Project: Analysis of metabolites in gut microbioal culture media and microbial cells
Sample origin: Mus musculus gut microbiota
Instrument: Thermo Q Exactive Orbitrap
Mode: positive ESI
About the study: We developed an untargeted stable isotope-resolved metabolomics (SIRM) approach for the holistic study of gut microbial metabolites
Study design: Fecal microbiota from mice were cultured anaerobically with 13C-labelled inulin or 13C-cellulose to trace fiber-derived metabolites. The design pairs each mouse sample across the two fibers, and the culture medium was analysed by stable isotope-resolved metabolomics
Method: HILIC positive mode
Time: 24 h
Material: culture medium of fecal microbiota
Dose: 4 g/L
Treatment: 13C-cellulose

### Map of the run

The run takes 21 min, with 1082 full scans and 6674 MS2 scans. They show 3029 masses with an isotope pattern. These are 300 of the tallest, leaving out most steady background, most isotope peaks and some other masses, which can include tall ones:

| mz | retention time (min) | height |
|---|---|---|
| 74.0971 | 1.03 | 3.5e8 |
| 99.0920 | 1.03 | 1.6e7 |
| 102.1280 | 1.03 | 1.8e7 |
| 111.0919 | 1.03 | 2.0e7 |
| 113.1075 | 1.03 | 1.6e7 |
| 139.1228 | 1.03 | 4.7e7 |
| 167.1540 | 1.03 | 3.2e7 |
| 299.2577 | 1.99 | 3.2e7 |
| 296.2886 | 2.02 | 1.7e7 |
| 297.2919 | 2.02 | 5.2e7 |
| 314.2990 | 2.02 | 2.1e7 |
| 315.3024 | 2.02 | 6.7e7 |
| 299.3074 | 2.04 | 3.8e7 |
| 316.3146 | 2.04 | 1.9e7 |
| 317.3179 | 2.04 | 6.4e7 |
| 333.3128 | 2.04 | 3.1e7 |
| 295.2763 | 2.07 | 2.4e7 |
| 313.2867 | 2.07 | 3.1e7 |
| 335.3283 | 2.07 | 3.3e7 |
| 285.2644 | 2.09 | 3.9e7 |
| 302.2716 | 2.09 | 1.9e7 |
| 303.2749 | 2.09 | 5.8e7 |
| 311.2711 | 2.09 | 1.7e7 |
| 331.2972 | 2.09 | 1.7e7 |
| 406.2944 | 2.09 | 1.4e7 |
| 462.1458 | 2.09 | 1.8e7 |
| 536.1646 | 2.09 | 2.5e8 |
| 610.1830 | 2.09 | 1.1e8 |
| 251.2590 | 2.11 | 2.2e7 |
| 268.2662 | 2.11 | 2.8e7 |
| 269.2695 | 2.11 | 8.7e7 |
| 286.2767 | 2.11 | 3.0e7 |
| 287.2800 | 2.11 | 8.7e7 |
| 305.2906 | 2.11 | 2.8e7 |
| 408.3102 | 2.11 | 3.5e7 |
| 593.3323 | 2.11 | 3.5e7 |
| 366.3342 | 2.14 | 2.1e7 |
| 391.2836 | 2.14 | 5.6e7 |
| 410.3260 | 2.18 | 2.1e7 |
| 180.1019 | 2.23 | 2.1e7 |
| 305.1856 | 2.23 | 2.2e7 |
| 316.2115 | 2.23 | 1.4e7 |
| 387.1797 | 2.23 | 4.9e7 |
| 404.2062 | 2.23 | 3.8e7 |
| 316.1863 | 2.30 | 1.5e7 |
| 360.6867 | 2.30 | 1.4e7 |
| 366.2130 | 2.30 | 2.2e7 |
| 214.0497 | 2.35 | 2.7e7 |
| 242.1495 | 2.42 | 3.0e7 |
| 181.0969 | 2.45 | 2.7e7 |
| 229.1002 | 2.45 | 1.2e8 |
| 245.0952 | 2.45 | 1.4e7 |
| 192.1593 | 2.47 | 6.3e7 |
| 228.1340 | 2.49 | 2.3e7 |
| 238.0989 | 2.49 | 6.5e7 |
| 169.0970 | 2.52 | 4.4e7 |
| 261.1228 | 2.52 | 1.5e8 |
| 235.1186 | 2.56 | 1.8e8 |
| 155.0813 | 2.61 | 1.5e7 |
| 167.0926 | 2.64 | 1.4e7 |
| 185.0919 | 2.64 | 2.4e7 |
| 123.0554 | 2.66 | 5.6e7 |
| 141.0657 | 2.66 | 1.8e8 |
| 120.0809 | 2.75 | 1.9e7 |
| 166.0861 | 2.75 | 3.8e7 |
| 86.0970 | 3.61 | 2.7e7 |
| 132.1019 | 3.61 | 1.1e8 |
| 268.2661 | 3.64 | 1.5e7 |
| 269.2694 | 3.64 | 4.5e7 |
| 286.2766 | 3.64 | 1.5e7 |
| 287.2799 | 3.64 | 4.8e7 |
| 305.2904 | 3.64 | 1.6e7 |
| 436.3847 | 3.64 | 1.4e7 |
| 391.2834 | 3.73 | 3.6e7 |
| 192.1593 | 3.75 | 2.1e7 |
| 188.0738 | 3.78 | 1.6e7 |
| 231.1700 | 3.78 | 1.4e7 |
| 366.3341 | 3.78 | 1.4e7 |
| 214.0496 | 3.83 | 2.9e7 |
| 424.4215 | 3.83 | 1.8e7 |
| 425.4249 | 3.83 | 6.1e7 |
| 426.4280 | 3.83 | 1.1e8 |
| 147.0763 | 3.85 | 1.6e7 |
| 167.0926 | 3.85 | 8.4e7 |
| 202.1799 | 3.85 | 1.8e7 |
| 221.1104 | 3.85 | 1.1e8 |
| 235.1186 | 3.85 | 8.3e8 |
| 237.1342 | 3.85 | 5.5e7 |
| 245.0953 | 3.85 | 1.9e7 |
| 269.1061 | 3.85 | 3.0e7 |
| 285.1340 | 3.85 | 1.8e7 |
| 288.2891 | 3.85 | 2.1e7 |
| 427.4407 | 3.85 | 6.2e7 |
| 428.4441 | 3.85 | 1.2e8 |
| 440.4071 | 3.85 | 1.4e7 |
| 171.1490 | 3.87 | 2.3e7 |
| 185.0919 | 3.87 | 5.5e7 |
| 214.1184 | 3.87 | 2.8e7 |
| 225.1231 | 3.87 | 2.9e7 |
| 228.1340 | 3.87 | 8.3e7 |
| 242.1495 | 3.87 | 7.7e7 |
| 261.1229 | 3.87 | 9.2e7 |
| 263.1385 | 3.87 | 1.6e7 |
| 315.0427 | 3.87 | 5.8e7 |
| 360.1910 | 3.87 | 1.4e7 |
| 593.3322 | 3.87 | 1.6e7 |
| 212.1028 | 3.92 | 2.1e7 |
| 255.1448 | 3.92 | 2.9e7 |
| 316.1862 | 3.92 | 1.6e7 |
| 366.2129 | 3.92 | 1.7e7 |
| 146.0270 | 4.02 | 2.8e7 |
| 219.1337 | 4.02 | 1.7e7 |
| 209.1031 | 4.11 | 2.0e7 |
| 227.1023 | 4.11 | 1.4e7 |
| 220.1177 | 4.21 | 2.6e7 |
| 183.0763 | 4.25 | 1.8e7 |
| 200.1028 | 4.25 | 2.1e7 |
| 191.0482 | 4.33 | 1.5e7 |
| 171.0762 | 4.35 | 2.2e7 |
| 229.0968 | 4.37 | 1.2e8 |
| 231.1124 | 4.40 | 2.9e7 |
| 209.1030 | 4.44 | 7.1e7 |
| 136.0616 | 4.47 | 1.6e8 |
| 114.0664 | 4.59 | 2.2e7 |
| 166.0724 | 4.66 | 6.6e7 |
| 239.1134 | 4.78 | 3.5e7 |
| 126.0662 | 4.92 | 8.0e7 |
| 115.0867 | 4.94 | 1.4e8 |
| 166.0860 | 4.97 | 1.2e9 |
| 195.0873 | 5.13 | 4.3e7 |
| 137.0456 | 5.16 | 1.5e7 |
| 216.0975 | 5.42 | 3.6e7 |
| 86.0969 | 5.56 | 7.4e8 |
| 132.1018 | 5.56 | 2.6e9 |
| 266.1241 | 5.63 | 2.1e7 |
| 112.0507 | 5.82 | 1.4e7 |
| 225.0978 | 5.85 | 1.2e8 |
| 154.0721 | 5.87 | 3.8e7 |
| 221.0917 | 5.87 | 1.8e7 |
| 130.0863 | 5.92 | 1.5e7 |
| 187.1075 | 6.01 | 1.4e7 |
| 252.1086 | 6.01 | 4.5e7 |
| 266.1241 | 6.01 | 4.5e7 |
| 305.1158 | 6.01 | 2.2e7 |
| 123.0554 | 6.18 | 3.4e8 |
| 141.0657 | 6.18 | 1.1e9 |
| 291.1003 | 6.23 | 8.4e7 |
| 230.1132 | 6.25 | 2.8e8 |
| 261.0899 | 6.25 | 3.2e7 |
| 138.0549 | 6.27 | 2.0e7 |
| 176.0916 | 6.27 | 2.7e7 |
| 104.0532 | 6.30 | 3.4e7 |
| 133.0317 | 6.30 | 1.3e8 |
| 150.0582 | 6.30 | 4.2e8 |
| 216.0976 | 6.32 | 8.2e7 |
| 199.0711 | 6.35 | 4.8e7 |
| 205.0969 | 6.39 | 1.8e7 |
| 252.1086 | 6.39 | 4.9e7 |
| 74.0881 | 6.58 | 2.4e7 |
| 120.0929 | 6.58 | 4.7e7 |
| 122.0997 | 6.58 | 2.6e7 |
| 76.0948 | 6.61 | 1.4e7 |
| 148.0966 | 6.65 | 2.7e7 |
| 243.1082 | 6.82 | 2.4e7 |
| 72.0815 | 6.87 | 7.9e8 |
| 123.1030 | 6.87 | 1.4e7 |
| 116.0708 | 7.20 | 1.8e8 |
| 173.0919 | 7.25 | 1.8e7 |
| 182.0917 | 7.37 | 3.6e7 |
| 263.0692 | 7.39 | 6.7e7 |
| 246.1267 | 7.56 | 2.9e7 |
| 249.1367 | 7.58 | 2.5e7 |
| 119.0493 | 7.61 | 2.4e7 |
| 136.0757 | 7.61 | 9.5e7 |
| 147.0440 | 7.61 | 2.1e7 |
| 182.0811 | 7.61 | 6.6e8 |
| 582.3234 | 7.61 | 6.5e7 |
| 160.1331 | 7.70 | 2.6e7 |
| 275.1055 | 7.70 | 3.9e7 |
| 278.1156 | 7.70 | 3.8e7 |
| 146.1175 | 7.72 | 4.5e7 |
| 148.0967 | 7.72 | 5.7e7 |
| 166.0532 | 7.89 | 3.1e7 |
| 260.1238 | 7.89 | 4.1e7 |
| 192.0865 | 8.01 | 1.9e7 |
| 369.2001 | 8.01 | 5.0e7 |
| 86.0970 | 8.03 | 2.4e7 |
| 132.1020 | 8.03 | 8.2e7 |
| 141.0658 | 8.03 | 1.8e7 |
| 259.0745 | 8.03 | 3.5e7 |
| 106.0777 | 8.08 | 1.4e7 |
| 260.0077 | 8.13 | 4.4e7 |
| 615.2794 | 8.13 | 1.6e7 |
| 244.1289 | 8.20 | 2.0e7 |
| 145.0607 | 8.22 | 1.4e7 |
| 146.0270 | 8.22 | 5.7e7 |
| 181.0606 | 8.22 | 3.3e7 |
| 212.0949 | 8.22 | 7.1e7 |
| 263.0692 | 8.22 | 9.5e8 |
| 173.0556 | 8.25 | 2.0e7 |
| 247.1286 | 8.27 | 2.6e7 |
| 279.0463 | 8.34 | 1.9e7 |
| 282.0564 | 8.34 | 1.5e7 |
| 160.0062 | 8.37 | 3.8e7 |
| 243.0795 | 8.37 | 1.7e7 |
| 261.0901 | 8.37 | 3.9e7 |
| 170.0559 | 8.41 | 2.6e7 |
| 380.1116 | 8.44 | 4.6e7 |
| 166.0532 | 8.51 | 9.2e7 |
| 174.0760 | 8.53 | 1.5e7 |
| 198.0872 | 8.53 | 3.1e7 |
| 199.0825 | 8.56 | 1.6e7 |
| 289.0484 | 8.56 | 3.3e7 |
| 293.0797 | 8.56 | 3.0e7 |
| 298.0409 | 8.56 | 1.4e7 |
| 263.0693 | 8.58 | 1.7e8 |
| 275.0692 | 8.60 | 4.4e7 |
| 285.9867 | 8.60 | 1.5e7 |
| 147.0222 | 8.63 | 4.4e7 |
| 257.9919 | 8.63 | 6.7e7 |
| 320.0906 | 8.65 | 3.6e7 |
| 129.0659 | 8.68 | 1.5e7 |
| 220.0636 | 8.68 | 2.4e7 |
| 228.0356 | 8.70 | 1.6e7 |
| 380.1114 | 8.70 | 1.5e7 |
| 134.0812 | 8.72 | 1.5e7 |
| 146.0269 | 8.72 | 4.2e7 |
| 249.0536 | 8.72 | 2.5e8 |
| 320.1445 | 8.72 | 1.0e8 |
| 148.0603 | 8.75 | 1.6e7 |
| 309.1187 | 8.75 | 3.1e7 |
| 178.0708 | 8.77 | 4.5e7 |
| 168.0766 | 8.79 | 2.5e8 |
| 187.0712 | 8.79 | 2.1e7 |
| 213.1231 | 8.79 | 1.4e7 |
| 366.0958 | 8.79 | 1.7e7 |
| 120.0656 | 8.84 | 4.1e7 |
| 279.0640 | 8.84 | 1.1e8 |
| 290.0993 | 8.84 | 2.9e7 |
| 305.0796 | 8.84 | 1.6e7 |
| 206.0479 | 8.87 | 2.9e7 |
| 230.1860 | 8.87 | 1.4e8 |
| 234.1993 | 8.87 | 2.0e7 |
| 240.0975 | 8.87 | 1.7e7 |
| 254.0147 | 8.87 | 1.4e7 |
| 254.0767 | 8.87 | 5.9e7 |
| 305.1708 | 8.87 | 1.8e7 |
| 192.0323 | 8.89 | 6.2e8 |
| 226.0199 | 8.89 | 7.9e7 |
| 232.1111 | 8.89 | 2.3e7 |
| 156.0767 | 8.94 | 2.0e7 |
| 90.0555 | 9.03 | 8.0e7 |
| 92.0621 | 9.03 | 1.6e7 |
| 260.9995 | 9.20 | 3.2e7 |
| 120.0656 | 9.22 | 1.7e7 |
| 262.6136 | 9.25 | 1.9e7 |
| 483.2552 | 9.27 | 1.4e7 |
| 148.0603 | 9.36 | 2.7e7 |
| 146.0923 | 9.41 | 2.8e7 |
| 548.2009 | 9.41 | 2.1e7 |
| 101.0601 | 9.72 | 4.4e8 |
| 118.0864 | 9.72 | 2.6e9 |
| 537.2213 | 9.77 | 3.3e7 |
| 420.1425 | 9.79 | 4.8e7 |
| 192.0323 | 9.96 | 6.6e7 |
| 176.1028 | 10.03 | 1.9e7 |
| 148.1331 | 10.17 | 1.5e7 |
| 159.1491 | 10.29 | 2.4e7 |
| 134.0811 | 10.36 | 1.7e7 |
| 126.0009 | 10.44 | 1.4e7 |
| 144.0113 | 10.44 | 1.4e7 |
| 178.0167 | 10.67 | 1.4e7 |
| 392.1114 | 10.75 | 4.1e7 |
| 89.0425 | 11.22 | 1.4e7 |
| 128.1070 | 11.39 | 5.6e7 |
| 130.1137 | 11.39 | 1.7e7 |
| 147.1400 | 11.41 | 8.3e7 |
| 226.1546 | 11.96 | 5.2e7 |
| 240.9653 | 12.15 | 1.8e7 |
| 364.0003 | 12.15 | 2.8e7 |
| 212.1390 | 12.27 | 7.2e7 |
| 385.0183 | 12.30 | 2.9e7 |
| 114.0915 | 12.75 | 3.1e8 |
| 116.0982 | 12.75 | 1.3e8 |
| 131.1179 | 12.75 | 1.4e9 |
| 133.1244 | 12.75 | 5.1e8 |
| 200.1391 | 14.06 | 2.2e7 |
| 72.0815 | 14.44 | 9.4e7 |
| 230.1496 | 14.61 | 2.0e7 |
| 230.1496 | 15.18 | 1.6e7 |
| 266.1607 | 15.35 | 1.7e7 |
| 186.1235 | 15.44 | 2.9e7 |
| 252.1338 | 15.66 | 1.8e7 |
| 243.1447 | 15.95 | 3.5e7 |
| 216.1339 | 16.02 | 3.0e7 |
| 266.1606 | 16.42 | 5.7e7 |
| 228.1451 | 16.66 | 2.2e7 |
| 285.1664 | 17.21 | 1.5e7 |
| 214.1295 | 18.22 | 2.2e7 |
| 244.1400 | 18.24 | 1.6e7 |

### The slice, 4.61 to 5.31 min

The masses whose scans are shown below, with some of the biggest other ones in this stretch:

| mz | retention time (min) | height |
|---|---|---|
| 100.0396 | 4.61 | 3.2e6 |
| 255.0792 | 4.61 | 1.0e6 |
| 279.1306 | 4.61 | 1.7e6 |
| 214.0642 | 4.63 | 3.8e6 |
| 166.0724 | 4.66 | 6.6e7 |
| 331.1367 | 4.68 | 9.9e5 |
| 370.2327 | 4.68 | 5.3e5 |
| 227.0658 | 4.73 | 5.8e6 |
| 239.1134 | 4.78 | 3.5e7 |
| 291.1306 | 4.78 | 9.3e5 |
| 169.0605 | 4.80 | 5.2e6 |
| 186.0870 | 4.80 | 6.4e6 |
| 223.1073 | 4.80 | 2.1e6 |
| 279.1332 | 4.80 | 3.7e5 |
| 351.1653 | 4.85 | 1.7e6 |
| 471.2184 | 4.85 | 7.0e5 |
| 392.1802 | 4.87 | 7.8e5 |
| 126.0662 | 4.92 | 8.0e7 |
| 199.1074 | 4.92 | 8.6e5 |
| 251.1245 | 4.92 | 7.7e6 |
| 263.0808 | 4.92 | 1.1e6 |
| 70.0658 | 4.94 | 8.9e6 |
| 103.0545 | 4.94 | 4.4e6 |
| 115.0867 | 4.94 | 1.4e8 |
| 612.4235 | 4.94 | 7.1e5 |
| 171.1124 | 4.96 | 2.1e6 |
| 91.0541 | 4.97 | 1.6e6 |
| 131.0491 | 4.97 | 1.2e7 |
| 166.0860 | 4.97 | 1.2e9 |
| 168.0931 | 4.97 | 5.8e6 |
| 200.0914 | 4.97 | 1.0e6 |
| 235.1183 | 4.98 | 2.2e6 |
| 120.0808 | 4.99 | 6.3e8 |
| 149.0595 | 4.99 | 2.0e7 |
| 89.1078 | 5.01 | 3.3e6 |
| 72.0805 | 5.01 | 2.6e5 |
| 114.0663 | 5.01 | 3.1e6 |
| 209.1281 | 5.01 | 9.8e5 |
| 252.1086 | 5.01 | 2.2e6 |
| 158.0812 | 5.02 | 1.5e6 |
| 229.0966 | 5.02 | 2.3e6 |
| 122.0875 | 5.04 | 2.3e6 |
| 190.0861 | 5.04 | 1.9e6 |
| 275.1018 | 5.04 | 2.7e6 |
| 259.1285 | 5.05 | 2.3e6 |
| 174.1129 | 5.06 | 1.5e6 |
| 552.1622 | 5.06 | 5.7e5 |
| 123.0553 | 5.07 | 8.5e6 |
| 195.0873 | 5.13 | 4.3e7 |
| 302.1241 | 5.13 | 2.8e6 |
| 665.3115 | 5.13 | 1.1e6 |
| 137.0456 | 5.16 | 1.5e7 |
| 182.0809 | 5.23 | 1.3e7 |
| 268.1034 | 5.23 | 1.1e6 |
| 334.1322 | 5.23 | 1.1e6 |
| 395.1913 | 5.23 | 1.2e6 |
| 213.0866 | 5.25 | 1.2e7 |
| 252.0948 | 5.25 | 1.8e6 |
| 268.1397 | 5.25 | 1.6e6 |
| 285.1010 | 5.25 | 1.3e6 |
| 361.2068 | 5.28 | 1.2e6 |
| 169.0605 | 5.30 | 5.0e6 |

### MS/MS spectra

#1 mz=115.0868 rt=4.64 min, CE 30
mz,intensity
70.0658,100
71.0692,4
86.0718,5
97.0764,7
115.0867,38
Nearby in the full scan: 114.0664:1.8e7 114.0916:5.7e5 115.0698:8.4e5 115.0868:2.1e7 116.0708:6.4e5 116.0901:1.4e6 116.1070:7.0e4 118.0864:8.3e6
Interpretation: Composition C5H11N2O+; not identified further. (p = 1.00). Likely class: Carboxylic acids and derivatives.
Fragment ions: m/z 115.0867 C5H11N2O+ (precursor); m/z 97.0764 C5H9N2+ loss of H2O; m/z 70.0658 C4H8N+ loss of CH3NO

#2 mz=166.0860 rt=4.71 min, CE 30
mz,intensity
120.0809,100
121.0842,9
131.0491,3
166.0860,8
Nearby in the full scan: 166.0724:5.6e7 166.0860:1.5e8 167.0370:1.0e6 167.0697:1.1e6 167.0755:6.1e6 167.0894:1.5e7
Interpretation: Level 2: Phenylalanine | C9H11NO2 | [M+H]+ | NC(Cc1ccccc1)C(=O)O. Class: Organic acids and derivatives > Carboxylic acids and derivatives.
Fragment ions: m/z 166.0860 C9H12NO2+ (precursor); m/z 131.0491 C9H7O+ loss of H2O + NH3; m/z 120.0809 C8H10N+ loss of CH2O2

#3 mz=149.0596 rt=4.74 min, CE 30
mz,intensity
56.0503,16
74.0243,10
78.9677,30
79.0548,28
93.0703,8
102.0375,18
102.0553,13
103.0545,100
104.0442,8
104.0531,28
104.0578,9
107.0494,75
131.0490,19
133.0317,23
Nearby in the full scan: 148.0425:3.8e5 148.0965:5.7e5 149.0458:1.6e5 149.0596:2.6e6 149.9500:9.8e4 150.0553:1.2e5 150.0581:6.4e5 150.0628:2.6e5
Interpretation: Elutes with scan 2, and together they fit one molecule, C9H11NO2, as [M+H]+ there and [M+H-NH3]+ here. So this ion is probably C9H9O2+.
Fragment ions: m/z 131.0490 C9H7O+ loss of H2O; m/z 107.0494 C7H7O+ loss of C2H2O; m/z 103.0545 C8H7+ loss of CH2O2; m/z 93.0703 C7H9+ loss of C2O2; m/z 79.0548 C6H7+ loss of C3H2O2

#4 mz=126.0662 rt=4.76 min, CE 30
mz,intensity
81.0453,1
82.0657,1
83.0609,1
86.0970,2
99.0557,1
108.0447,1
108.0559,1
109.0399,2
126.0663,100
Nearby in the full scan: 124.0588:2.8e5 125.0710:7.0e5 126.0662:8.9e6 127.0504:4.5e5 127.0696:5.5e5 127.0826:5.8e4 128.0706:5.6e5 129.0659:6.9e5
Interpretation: Ion C5H8N3O+, likely [M+H]+ of C5H7N3O; structure open. (p = 0.99). Likely class: Diazines.
Structure candidates for C5H7N3O [M+H]+, most likely first: 5-methylcytosine, Cc1cnc(=O)[nH]c1N (0.12); 1-Methylcytosine, Cn1ccc(N)nc1=O (0.06); other (0.82)
Fragment ions: m/z 126.0663 C5H8N3O+ (precursor); m/z 109.0399 C5H5N2O+ loss of NH3; m/z 108.0559 C5H6N3+ loss of H2O; m/z 99.0557 C4H7N2O+ loss of HCN; m/z 83.0609 C4H7N2+ loss of HNCO; m/z 81.0453 C4H5N2+ loss of CH3NO

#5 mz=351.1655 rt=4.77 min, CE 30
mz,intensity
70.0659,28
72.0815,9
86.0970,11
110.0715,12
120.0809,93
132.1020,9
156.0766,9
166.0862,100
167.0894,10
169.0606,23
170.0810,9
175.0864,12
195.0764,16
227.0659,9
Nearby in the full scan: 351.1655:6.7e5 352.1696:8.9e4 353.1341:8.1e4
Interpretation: Ion C16H23N4O5+, likely [M+H]+ of C16H22N4O5; structure open. A better scan would help confirm this. (p = 0.71).
Fragment ions: m/z 227.0659 C9H11N2O5+; m/z 195.0764 C9H11N2O3+; m/z 175.0864 C10H11N2O+; m/z 170.0810 C8H12NO3+; m/z 169.0606 C7H9N2O3+; m/z 166.0862 C9H12NO2+; m/z 156.0766 C6H10N3O2+; m/z 132.1020 C6H14NO2+; m/z 120.0809 C8H10N+; m/z 110.0715 C5H8N3+; m/z 86.0970 C5H12N+; m/z 72.0815 C4H10N+; m/z 70.0659 C4H8N+

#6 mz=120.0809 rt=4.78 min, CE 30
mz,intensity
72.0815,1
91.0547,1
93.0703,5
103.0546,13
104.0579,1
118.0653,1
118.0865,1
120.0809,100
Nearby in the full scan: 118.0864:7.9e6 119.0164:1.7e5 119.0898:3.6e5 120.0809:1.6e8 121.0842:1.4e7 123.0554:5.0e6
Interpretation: Elutes with scan 2, which has this ion among its fragments, so it may be a piece formed before the scan. Going by this scan only: Composition C8H10N+; not identified further. (p = 1.00).
Fragment ions: m/z 120.0809 C8H10N+ (precursor); m/z 103.0546 C8H7+ loss of NH3; m/z 93.0703 C7H9+ loss of HCN; m/z 91.0547 C7H7+ loss of CH3N

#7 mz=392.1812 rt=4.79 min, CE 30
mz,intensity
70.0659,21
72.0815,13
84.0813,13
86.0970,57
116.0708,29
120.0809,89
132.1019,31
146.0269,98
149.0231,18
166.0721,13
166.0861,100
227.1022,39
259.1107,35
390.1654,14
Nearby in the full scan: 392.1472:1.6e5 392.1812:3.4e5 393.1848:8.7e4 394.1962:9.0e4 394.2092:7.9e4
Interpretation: Ion C19H26N3O6+, likely [M+H]+ of C19H25N3O6; structure open. (p = 0.93).
Structure candidates for C19H25N3O6 [M+H]+, most likely first: Glu-Phe-Pro, NC(CCC(=O)O)C(=O)NC(Cc1ccccc1)C(=O)N1CCCC1C(=O)O (0.10); other (0.90)
Fragment ions: m/z 259.1107 C17H13N3+•; m/z 227.1022 C10H15N2O4+; m/z 166.0861 C9H12NO2+; m/z 166.0721 C5H12NO5+; m/z 149.0231 C8H5O3+; m/z 132.1019 C6H14NO2+; m/z 120.0809 C8H10N+; m/z 116.0708 C5H10NO2+; m/z 86.0970 C5H12N+; m/z 84.0813 C5H10N+; m/z 72.0815 C4H10N+; m/z 70.0659 C4H8N+

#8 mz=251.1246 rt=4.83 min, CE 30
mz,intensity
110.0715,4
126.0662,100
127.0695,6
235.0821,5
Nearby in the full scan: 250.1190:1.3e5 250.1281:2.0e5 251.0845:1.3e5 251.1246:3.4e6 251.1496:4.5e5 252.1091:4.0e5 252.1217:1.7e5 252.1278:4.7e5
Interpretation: Appears at about the same time as scan 4, and the two masses fit one molecule, C5H7N3O, as [M+H]+ there and [2M+H]+ here. [2M+H]+ of C5H7N3O; best candidate, uncertain: 5-methylcytosine, Cc1cnc(=O)[nH]c1N. Another ion of the same compound would help confirm this. (p = 0.59).
Fragment ions: m/z 126.0662 C5H8N3O+; m/z 110.0715 C5H8N3+

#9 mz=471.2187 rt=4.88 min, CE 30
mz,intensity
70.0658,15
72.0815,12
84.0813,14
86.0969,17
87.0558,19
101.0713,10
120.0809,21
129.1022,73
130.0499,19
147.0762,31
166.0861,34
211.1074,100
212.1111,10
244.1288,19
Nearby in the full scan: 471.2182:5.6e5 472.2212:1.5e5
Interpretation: Fragments with one fitting formula: 147.0762 C5H11N2O3+, 130.0499 C5H8NO3+, 120.0809 C8H10N+, 101.0713 C4H9N2O+, 87.0558 C3H7N2O+, 86.0969 C5H12N+, 84.0813 C5H10N+, 72.0815 C4H10N+, 70.0658 C4H8N+. No confident formula. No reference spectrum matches.

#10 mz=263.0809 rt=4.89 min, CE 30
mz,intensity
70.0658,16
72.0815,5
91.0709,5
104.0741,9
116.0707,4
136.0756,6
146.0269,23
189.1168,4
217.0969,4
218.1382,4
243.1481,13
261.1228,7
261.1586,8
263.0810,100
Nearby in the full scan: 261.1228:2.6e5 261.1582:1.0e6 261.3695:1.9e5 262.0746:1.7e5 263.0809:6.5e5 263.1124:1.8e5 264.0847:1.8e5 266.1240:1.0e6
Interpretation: Fragments with one fitting formula: 116.0707 C5H10NO2+, 72.0815 C4H10N+, 70.0658 C4H8N+. No confident formula. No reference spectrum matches.

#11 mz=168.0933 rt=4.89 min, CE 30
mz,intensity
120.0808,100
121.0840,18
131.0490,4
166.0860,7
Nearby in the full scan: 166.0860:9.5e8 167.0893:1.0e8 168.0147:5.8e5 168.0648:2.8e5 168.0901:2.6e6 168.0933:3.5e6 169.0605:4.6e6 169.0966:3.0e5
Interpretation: [M+H]+ of C9H11NO2; best candidate, uncertain: Phenylalanine, NC(Cc1ccccc1)C(=O)O. What was isolated is the M+2 isotope of that ion. (p = 0.53)

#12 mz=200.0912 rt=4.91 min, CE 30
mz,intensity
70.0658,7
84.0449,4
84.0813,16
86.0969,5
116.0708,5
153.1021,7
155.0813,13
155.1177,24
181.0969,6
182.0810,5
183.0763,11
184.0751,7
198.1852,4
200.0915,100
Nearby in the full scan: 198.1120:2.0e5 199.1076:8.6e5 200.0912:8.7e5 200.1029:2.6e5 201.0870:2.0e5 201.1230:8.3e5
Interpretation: Ion formula probably C9H14NO4+. Another ion of the same compound would help confirm this.

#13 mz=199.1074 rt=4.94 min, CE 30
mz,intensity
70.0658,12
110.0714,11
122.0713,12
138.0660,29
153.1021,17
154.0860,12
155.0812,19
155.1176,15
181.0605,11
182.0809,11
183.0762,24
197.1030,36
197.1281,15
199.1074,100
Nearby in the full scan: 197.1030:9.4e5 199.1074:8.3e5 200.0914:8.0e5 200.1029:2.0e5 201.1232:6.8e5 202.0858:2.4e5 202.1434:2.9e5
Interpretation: Ion formula probably C9H15N2O3+. (p = 0.84).
Fragment ions: m/z 199.1074 C9H15N2O3+ (precursor); m/z 183.0762 C8H11N2O3+ loss of CH4; m/z 182.0809 C9H12NO3+ loss of NH3; m/z 155.1176 C8H15N2O+ loss of CO2; m/z 155.0812 C7H11N2O2+ loss of C2H4O; m/z 154.0860 C8H12NO2+ loss of CH3NO; m/z 153.1021 C8H13N2O+ loss of CH2O2; m/z 70.0658 C4H8N+

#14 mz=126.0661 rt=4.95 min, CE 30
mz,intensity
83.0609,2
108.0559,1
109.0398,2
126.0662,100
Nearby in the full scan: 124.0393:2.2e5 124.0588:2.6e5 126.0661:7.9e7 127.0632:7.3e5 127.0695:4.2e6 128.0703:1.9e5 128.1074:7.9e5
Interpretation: Elutes with scan 8, and together they fit one molecule, C5H7N3O, as [2M+H]+ there and [M+H]+ here. [M+H]+ of C5H7N3O; best candidate, uncertain: 5-methylcytosine, Cc1cnc(=O)[nH]c1N. (p = 0.52). Likely class: Diazines.
Structure candidates for C5H7N3O [M+H]+, most likely first: 5-methylcytosine, Cc1cnc(=O)[nH]c1N (0.52); 1-Methylcytosine, Cn1ccc(N)nc1=O (0.04); other (0.44)
Fragment ions: m/z 126.0662 C5H8N3O+ (precursor); m/z 109.0398 C5H5N2O+ loss of NH3; m/z 108.0559 C5H6N3+ loss of H2O; m/z 83.0609 C4H7N2+ loss of HNCO

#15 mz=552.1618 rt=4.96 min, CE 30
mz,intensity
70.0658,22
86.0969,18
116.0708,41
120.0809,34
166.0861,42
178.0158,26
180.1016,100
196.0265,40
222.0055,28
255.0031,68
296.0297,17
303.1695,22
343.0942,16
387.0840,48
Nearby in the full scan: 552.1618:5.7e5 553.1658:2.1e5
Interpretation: Fragments with one fitting formula: 120.0809 C8H10N+, 116.0708 C5H10NO2+, 86.0969 C5H12N+, 70.0658 C4H8N+. No confident formula. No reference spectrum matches.

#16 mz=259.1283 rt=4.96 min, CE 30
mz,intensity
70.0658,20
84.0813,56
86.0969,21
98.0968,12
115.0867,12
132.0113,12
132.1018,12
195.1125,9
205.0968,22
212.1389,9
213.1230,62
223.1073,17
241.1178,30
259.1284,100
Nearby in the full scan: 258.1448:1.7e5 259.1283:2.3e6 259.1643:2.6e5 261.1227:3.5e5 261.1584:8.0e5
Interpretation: Ion C11H19N2O5+, likely [M+H]+ of C11H18N2O5; structure open. (p = 0.87). Likely class: Carboxylic acids and derivatives.
Fragment ions: m/z 259.1284 C11H19N2O5+ (precursor); m/z 241.1178 C11H17N2O4+ loss of H2O; m/z 223.1073 C11H15N2O3+ loss of 2 H2O; m/z 213.1230 C10H17N2O3+ loss of CH2O2; m/z 205.0968 C11H13N2O2+ loss of 3 H2O; m/z 195.1125 C10H15N2O2+ loss of CH2O2 + H2O; m/z 132.1018 C6H14NO2+; m/z 115.0867 C5H11N2O+; m/z 98.0968 C6H12N+; m/z 86.0969 C5H12N+; m/z 84.0813 C5H10N+; m/z 70.0658 C4H8N+

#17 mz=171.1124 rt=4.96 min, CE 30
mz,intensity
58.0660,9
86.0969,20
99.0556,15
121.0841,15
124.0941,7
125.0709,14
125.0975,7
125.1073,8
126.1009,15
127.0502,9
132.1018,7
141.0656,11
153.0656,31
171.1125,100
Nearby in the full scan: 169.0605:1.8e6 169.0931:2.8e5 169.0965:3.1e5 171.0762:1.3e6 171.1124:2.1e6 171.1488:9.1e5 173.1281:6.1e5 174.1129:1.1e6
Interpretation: Ion C8H15N2O2+, likely [M+H]+ of C8H14N2O2; structure open. (p = 0.79) The spectrum may be mixed.
Fragment ions: m/z 171.1125 C8H15N2O2+ (precursor); m/z 141.0656 C6H9N2O2+ loss of C2H6; m/z 132.1018 C6H14NO2+ loss of C2HN; m/z 127.0502 C5H7N2O2+ loss of C3H8; m/z 125.1073 C7H13N2+ loss of CH2O2; m/z 125.0709 C6H9N2O+ loss of C2H6O; m/z 99.0556 C4H7N2O+ loss of C4H8O; m/z 86.0969 C5H12N+ loss of C3H3NO2; m/z 58.0660 C3H8N+

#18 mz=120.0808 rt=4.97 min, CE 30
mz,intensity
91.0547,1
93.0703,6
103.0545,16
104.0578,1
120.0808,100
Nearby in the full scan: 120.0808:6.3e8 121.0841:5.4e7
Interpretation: This mass peaks at the same time as that of scan 2, which has this ion among its fragments, so it may be a piece formed before the scan. Without that clue: Composition C8H10N+; not identified further. (p = 1.00).
Fragment ions: m/z 120.0808 C8H10N+ (precursor); m/z 103.0545 C8H7+ loss of NH3; m/z 93.0703 C7H9+ loss of HCN; m/z 91.0547 C7H7+ loss of CH3N

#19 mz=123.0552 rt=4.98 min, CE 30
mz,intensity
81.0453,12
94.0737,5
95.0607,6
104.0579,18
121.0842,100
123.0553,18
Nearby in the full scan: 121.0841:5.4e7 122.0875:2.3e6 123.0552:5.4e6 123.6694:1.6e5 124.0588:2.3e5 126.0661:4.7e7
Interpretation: Ion formula probably C6H7N2O+. Some main peaks are unassigned, so the spectrum may be mixed.

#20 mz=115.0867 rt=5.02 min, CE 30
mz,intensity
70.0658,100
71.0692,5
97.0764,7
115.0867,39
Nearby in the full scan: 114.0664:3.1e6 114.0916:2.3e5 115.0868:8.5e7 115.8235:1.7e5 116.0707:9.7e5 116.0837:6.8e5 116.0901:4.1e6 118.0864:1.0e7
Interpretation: Composition C5H11N2O+; not identified further. (p = 1.00). Likely class: Carboxylic acids and derivatives.
Structure candidates, most likely first: 3-aminopiperidin-2-one, NC1CCCNC1=O as [M+H]+ (0.15); Ornithine, NCCCC(N)C(=O)O as [M+H-H2O]+ (0.15); prolinamide, NC(=O)C1CCCN1 as [M+H]+ (0.04); other (0.66)
Fragment ions: m/z 115.0867 C5H11N2O+ (precursor); m/z 97.0764 C5H9N2+ loss of H2O; m/z 70.0658 C4H8N+ loss of CH3NO

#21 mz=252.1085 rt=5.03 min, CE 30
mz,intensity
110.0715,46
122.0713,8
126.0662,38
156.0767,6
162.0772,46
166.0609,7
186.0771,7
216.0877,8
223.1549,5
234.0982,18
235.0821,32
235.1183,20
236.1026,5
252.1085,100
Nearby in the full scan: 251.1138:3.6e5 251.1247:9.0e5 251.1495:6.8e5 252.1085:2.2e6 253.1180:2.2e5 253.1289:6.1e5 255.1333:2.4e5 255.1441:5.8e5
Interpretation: Ion C10H14N5O3+, likely [M+H]+ of C10H13N5O3; structure open. (p = 0.78).
Fragment ions: m/z 252.1085 C10H14N5O3+ (precursor); m/z 235.0821 C10H11N4O3+ loss of NH3; m/z 234.0982 C10H12N5O2+ loss of H2O; m/z 216.0877 C10H10N5O+ loss of 2 H2O; m/z 186.0771 C9H8N5+; m/z 166.0609 C7H8N3O2+ loss of C3H6N2O; m/z 162.0772 C7H8N5+ loss of C3H6O3; m/z 156.0767 C6H10N3O2+ loss of C4H4N2O; m/z 126.0662 C5H8N3O+; m/z 122.0713 C6H8N3+; m/z 110.0715 C5H8N3+

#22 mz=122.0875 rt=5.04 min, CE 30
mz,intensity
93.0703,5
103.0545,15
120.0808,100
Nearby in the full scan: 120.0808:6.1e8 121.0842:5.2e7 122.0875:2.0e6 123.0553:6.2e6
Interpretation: Ion formula probably C8H10N+. What was isolated is the M+2 isotope of that ion. (p = 0.71)

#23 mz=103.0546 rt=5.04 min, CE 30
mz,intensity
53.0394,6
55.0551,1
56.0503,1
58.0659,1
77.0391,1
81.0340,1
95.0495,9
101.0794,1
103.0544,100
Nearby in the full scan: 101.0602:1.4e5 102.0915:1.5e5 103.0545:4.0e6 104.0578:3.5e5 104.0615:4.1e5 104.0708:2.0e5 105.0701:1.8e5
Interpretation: Composition C8H7+; not identified further.

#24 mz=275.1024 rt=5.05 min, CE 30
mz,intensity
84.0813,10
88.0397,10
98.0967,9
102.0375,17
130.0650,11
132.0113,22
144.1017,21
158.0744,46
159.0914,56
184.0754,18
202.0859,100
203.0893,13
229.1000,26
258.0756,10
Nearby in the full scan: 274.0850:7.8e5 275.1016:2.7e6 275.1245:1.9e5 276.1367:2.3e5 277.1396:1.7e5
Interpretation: Ion formula probably C14H15N2O4+. This spectrum alone may not be enough to confirm it. (p = 0.61).
Fragment ions: m/z 258.0756 C14H12NO4+ loss of NH3; m/z 202.0859 C12H12NO2+ loss of C2H3NO2; m/z 184.0754 C12H10NO+ loss of C2H5NO3; m/z 159.0914 C10H11N2+; m/z 130.0650 C9H8N+; m/z 88.0397 C3H6NO2+; m/z 84.0813 C5H10N+

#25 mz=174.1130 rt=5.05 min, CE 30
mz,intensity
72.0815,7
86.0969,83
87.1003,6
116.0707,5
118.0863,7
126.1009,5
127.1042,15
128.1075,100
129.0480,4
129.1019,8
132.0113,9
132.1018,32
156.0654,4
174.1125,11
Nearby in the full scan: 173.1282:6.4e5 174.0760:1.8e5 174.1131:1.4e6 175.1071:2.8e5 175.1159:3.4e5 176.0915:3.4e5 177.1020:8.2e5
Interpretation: [M+H]+ of C8H15NO3. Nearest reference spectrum N-acetyl-l-leucine, CC(C)CC(NC(C)=O)C(=O)O; the fit is partial, so an isomer is as likely. Alternative with the same formula: N-Acetyl-D-allo-isoleucine (CCC(C)C(NC(C)=O)C(=O)O). Compound class: Organic acids and derivatives / Carboxylic acids and derivatives.
Fragment ions: m/z 174.1125 C8H16NO3+ (precursor); m/z 132.1018 C6H14NO2+ loss of C2H2O; m/z 128.1075 C7H14NO+ loss of CH2O2; m/z 86.0969 C5H12N+ loss of C3H4O3

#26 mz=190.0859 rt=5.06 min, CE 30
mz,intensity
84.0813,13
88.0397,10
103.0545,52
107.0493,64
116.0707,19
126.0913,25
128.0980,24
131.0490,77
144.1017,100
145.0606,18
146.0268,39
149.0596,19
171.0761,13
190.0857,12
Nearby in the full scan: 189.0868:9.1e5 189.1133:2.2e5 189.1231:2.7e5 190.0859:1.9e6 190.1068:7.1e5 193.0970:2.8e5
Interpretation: Ion formula probably C11H12NO2+.

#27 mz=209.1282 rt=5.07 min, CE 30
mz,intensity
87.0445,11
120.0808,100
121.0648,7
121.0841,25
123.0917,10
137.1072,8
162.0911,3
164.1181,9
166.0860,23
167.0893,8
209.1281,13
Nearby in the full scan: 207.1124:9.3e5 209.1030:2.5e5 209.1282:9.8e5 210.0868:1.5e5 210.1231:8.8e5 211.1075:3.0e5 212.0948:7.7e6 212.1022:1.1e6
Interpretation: Ion formula probably C11H17N2O2+. Another ion of the same compound would help confirm this. (p = 0.88).
Fragment ions: m/z 209.1281 C11H17N2O2+ (precursor); m/z 166.0860 C9H12NO2+ loss of C2H5N; m/z 137.1072 C8H13N2+ loss of C3H4O2; m/z 123.0917 C7H11N2+ loss of C4H6O2; m/z 121.0648 C8H9O+ loss of C3H8N2O; m/z 120.0808 C8H10N+ loss of C3H7NO2; m/z 87.0445 C4H7O2+

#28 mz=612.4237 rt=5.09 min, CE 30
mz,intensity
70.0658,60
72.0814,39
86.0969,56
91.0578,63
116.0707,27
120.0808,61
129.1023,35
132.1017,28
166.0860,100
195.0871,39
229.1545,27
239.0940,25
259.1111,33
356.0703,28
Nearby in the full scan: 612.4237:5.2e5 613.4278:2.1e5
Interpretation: Fragments with one fitting formula: 120.0808 C8H10N+, 116.0707 C5H10NO2+, 86.0969 C5H12N+, 72.0814 C4H10N+, 70.0658 C4H8N+. No confident formula. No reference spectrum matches.

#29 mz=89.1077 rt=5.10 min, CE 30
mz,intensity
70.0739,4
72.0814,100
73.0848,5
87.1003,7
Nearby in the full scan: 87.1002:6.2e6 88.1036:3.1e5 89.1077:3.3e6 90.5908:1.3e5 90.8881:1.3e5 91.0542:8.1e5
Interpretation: Ion C4H13N2+, likely [M+H]+ of C4H12N2; structure open. (p = 0.81). Likely class: Organonitrogen compounds.
Structure candidates for C4H12N2 [M+H]+, most likely first: Putrescine, NCCCCN (0.11); 1,1-Dimethylethylenediamine, CN(C)CCN (0.05); N-Ethylethylenediamine, CCNCCN (0.03); other (0.81)
Fragment ions: m/z 72.0814 C4H10N+ loss of NH3

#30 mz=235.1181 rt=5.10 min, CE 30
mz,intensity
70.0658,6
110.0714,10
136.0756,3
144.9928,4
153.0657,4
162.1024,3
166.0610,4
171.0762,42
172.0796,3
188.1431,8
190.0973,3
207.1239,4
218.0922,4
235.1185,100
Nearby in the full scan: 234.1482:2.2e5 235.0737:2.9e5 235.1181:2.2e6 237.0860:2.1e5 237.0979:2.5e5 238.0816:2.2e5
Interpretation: Ion formula probably C11H15N4O2+.

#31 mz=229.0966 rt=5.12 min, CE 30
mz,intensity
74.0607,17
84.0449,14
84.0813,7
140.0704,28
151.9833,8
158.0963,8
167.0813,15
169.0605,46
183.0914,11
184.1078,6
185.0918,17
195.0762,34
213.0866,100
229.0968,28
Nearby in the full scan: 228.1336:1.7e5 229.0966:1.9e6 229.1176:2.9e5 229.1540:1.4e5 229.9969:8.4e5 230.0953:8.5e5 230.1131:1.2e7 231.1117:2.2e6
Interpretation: Ion formula probably C13H13N2O2+. Another ion of the same compound would help confirm this. Some main peaks are unassigned, so the spectrum may be mixed.

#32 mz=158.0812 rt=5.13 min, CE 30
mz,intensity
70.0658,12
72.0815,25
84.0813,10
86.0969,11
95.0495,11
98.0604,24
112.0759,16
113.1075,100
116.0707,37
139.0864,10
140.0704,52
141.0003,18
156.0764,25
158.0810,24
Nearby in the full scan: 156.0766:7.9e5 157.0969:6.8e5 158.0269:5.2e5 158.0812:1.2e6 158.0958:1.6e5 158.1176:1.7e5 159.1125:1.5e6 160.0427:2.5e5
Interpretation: Ion C7H12NO3+, likely [M+H]+ of C7H11NO3; structure open. (p = 0.93).
Fragment ions: m/z 158.0810 C7H12NO3+ (precursor); m/z 140.0704 C7H10NO2+ loss of H2O; m/z 116.0707 C5H10NO2+ loss of C2H2O; m/z 112.0759 C6H10NO+ loss of CH2O2; m/z 98.0604 C5H8NO+ loss of C2H4O2; m/z 95.0495 C6H7O+ loss of CH5NO2; m/z 86.0969 C5H12N+ loss of C2O3; m/z 84.0813 C5H10N+ loss of C2H2O3; m/z 72.0815 C4H10N+ loss of C3H2O3; m/z 70.0658 C4H8N+ loss of C3H4O3

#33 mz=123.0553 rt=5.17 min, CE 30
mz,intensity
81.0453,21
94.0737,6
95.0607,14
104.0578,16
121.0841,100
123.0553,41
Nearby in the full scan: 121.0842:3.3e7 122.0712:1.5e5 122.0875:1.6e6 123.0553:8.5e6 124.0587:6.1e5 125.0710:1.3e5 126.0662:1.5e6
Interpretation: Ion formula probably C6H7N2O+. Some main peaks are unassigned, so the spectrum may be mixed.

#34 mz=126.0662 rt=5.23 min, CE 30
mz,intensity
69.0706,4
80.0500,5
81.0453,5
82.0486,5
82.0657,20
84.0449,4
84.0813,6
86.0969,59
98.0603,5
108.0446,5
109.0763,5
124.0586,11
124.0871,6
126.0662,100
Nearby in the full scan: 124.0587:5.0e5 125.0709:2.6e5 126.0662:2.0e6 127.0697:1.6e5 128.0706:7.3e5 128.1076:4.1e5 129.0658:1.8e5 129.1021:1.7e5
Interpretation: This mass peaks at the same time as that of scan 8, and the two masses fit one molecule, C5H7N3O, as [2M+H]+ there and [M+H]+ here. That would make the ion C5H8N3O+.

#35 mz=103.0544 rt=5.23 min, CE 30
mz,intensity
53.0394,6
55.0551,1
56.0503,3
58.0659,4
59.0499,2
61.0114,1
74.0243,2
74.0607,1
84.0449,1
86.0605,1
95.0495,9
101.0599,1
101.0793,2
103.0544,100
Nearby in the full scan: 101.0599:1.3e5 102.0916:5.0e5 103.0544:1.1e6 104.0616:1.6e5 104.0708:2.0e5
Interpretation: Composition C8H7+; not identified further.

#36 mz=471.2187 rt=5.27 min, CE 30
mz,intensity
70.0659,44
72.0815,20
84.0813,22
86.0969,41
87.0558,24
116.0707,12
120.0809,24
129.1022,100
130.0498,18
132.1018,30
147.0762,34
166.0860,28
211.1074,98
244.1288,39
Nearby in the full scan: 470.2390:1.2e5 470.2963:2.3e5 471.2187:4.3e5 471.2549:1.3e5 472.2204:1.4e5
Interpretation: Fragments with one fitting formula: 147.0762 C5H11N2O3+, 130.0498 C5H8NO3+, 120.0809 C8H10N+, 116.0707 C5H10NO2+, 87.0558 C3H7N2O+, 86.0969 C5H12N+, 84.0813 C5H10N+, 72.0815 C4H10N+, 70.0659 C4H8N+. No confident formula. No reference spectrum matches.

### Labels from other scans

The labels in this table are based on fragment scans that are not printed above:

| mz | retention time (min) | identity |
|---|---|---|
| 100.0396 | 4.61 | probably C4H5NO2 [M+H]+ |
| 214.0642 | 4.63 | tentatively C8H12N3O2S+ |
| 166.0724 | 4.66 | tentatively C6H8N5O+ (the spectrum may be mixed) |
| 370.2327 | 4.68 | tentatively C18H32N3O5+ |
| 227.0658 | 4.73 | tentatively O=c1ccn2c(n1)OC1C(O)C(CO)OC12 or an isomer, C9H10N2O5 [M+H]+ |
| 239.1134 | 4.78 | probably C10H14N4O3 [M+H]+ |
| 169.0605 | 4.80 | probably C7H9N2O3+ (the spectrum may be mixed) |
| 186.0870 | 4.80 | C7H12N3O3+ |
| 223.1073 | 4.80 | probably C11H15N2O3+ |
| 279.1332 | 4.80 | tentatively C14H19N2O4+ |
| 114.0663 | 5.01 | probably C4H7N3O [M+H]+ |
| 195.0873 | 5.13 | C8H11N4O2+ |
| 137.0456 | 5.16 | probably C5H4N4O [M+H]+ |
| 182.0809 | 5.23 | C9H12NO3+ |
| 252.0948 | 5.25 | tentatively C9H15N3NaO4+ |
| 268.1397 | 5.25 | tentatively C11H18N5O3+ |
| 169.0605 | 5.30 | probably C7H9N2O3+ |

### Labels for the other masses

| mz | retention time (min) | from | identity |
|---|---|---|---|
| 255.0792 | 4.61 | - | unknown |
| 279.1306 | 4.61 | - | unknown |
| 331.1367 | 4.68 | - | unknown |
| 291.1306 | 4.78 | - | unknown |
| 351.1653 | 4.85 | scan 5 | probably C16H22N4O5 [M+H]+ |
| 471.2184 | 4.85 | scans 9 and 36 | unknown |
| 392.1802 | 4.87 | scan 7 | probably C19H25N3O6 [M+H]+ |
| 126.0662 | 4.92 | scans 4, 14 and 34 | tentatively 5-methylcytosine, C5H7N3O [M+H]+ |
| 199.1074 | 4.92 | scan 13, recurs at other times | tentatively C9H15N2O3+ (perhaps background, or a peak's tail) |
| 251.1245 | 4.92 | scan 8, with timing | probably [2M+H]+ of the molecule that gives 126.0662 (tentatively 5-methylcytosine) |
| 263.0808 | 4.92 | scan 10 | unknown |
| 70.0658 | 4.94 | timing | probably an in-source fragment of the molecule that gives 115.0867 (C5H11N2O+) |
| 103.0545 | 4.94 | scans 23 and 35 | probably C8H7+ |
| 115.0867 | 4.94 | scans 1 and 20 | C5H11N2O+ |
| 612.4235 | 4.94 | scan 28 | unknown |
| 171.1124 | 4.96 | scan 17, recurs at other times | probably C8H14N2O2 [M+H]+ (the spectrum may be mixed) (perhaps background, or a peak's tail) |
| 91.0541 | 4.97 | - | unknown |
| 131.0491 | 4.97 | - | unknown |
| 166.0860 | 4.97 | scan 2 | putatively Phenylalanine, C9H11NO2 [M+H]+ |
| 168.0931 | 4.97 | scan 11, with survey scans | probably an isotope peak of 166.0860 |
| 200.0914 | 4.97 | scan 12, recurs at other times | tentatively C9H14NO4+ (perhaps background, or a peak's tail) |
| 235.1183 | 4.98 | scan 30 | tentatively C11H15N4O2+ |
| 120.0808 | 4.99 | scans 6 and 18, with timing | C8H10N+, probably an in-source fragment of the molecule that gives 166.0860 (putatively Phenylalanine) |
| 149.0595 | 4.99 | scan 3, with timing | probably [M+H-NH3]+ of the molecule that gives 166.0860 (putatively Phenylalanine) |
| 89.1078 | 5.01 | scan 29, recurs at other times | probably C4H12N2 [M+H]+ (perhaps background, or a peak's tail) |
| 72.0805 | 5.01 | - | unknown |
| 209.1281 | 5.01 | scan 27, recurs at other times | tentatively C11H17N2O2+ (perhaps background, or a peak's tail) |
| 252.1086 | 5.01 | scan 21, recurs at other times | probably C10H13N5O3 [M+H]+ (perhaps background, or a peak's tail) |
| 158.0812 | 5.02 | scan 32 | probably C7H11NO3 [M+H]+ |
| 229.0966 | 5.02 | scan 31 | tentatively C13H13N2O2+ (the spectrum may be mixed) |
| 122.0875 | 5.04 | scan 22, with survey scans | probably an isotope peak of 120.0808 |
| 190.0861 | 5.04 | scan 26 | tentatively C11H12NO2+ |
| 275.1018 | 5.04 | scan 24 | tentatively C14H15N2O4+ |
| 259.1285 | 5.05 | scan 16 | probably C11H18N2O5 [M+H]+ |
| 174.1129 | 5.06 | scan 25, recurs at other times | tentatively N-acetyl-l-leucine or an isomer, C8H15NO3 [M+H]+ (perhaps background, or a peak's tail) |
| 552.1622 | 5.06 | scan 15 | unknown |
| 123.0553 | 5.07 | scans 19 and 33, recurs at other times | tentatively C6H7N2O+ (the spectrum may be mixed) (perhaps background, or a peak's tail) |
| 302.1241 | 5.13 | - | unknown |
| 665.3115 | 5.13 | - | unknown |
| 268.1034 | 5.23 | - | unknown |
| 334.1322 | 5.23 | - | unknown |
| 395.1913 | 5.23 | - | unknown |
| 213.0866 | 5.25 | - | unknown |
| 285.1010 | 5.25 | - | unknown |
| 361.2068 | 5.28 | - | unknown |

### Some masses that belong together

- At 4.92 min, 2 masses probably come from one molecule, tentatively 5-methylcytosine (C5H7N3O): 126.0662 [M+H]+ and 251.1245 [2M+H]+.
- At 4.97 min, 3 masses probably come from one molecule, putatively Phenylalanine (C9H11NO2): 166.0860 [M+H]+, 149.0595 [M+H-NH3]+ and 120.0808 fragment.